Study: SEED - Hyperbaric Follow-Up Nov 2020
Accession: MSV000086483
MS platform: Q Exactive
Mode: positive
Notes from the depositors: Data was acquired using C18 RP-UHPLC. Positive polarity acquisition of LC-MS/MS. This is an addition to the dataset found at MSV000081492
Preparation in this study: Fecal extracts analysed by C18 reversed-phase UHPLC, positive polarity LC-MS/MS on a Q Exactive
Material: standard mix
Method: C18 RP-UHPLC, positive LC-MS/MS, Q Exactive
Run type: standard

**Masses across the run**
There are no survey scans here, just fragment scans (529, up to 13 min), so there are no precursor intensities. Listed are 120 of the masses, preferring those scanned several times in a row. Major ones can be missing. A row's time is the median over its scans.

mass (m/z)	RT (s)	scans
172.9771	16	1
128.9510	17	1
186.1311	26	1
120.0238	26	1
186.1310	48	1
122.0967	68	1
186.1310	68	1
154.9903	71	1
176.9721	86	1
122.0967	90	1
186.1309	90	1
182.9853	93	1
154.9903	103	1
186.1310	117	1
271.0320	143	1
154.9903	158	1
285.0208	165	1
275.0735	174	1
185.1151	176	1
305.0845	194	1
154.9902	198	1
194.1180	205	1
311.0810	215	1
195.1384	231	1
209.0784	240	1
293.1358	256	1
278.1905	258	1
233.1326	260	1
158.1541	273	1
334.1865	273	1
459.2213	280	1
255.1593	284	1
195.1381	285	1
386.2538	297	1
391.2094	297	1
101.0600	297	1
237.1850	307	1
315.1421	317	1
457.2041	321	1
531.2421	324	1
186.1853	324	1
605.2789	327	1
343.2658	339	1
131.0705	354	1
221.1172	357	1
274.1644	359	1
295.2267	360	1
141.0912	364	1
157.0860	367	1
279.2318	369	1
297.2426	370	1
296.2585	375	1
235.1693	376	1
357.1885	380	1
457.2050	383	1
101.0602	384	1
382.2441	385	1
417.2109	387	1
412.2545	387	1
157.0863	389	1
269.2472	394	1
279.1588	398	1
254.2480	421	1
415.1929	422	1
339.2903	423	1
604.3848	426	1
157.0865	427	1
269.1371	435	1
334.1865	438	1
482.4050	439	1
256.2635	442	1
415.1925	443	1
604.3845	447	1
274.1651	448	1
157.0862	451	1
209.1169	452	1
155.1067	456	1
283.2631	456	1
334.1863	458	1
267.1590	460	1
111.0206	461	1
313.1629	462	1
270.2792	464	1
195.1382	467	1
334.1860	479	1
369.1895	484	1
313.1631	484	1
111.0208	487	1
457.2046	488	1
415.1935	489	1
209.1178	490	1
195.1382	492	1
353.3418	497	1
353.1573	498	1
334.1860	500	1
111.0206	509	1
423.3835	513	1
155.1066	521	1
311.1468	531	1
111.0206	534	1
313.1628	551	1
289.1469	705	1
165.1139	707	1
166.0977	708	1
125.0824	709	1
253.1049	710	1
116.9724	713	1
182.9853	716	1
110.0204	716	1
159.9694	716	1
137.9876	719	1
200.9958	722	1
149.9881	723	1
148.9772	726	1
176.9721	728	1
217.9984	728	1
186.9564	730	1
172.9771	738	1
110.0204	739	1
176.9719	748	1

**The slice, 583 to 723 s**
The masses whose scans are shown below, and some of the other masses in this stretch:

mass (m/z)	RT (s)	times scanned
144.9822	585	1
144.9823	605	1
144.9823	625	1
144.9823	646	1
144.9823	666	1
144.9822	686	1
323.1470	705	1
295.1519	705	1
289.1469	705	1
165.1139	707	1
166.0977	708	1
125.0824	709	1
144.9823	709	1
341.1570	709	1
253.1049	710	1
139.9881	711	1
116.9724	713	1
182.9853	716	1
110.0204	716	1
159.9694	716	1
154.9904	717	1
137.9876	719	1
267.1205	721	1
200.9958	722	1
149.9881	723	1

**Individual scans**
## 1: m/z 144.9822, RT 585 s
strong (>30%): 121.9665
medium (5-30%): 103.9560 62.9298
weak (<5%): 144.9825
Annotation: Likely inorganic or metal-containing ion.

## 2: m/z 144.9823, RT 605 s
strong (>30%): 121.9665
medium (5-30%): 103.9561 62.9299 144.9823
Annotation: Likely inorganic or metal-containing ion.

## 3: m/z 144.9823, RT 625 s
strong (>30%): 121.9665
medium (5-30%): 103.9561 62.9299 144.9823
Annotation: Likely inorganic or metal-containing ion.

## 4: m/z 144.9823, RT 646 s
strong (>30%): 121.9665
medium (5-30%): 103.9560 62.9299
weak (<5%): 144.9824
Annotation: Likely inorganic or metal-containing ion.

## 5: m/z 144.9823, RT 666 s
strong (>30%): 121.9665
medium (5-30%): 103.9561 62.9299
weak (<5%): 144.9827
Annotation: Likely inorganic or metal-containing ion.

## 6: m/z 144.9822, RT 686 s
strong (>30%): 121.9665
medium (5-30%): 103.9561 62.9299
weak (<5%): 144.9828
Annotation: Likely inorganic or metal-containing ion.

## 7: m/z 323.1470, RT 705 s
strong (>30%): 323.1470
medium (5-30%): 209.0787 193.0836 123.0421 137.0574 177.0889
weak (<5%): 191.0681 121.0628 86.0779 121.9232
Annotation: Ion C15H24NaO6+, likely [M+Na]+ of C15H24O6; structure open.
Peak assignments: m/z 121.0628 C6H10NaO+; m/z 123.0421 C5H8NaO2+; m/z 137.0574 C6H10NaO2+; m/z 177.0889 C9H14NaO2+; m/z 191.0681 C9H12NaO3+; m/z 193.0836 C9H14NaO3+; m/z 209.0787 C9H14NaO4+; m/z 323.1470 C15H24NaO6+ (precursor)

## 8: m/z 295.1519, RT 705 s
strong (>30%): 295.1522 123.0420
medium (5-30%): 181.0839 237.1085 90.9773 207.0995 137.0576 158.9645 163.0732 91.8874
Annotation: Tentative composition C14H24NaO5+.
Peak assignments: m/z 123.0420 C5H8NaO2+; m/z 137.0576 C6H10NaO2+; m/z 163.0732 C8H12NaO2+; m/z 181.0839 C8H14NaO3+; m/z 207.0995 C10H16NaO3+; m/z 295.1522 C14H24NaO5+ (precursor)

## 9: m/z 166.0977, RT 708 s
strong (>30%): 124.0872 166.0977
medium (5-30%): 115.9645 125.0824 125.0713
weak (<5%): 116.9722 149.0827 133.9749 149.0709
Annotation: Tentative composition C8H12N3O+. This ion alone may not settle the call.
Peak assignments: m/z 124.0872 C6H10N3+; m/z 125.0713 C6H9N2O+; m/z 166.0977 C8H12N3O+ (precursor)

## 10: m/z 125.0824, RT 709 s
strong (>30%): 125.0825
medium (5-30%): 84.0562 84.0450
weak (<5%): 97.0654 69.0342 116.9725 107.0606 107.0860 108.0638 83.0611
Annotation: Composition C5H9N4+; not identified further. A better scan would help confirm this.

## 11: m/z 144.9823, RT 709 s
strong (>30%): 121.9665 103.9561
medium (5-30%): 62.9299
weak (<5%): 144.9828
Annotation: Likely inorganic or metal-containing ion.

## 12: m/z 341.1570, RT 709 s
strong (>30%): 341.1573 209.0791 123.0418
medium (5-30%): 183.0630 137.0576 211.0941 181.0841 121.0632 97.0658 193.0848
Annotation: Ion C15H26NaO7+, likely [M+Na]+ of C15H26O7; structure open.
Peak assignments: m/z 97.0658 C6H9O+; m/z 121.0632 C6H10NaO+; m/z 123.0418 C5H8NaO2+; m/z 137.0576 C6H10NaO2+; m/z 181.0841 C8H14NaO3+; m/z 183.0630 C7H12NaO4+; m/z 193.0848 C9H14NaO3+; m/z 209.0791 C9H14NaO4+; m/z 211.0941 C9H16NaO4+; m/z 341.1573 C15H26NaO7+ (precursor)

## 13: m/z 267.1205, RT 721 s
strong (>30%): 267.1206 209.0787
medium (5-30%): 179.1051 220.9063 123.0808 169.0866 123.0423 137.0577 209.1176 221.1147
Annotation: Ion C12H20NaO5+, likely [M+Na]+ of C12H20O5; structure open.
Peak assignments: m/z 123.0423 C5H8NaO2+; m/z 137.0577 C6H10NaO2+; m/z 169.0866 C9H13O3+; m/z 179.1051 C9H16NaO2+; m/z 209.0787 C9H14NaO4+; m/z 209.1176 C12H17O3+; m/z 221.1147 C11H18NaO3+; m/z 267.1206 C12H20NaO5+ (precursor)

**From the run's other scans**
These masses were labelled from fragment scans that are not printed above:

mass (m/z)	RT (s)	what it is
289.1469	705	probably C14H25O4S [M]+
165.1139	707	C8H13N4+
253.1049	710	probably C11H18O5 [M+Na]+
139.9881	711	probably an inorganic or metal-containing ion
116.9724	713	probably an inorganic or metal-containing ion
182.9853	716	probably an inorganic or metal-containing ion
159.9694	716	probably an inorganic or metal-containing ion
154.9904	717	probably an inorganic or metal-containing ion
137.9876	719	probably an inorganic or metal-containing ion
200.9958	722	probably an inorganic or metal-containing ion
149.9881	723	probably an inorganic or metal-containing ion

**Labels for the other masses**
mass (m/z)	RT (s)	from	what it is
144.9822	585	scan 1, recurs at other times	probably an inorganic or metal-containing ion (perhaps background, or a peak's tail)
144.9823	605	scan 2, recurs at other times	probably an inorganic or metal-containing ion (perhaps background, or a peak's tail)
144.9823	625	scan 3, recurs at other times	probably an inorganic or metal-containing ion (perhaps background, or a peak's tail)
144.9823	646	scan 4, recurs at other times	probably an inorganic or metal-containing ion (perhaps background, or a peak's tail)
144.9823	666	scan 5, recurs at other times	probably an inorganic or metal-containing ion (perhaps background, or a peak's tail)
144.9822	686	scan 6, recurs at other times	probably an inorganic or metal-containing ion (perhaps background, or a peak's tail)
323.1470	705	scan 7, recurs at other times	probably C15H24O6 [M+Na]+ (perhaps background, or a peak's tail)
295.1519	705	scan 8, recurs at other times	tentatively C14H24NaO5+ (perhaps background, or a peak's tail)
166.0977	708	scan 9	tentatively C8H12N3O+
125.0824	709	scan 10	probably C5H9N4+
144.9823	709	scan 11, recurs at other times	probably an inorganic or metal-containing ion (perhaps background, or a peak's tail)
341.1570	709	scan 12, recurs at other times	probably C15H26O7 [M+Na]+ (perhaps background, or a peak's tail)
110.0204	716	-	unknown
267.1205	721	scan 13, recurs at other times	probably C12H20O5 [M+Na]+ (perhaps background, or a peak's tail)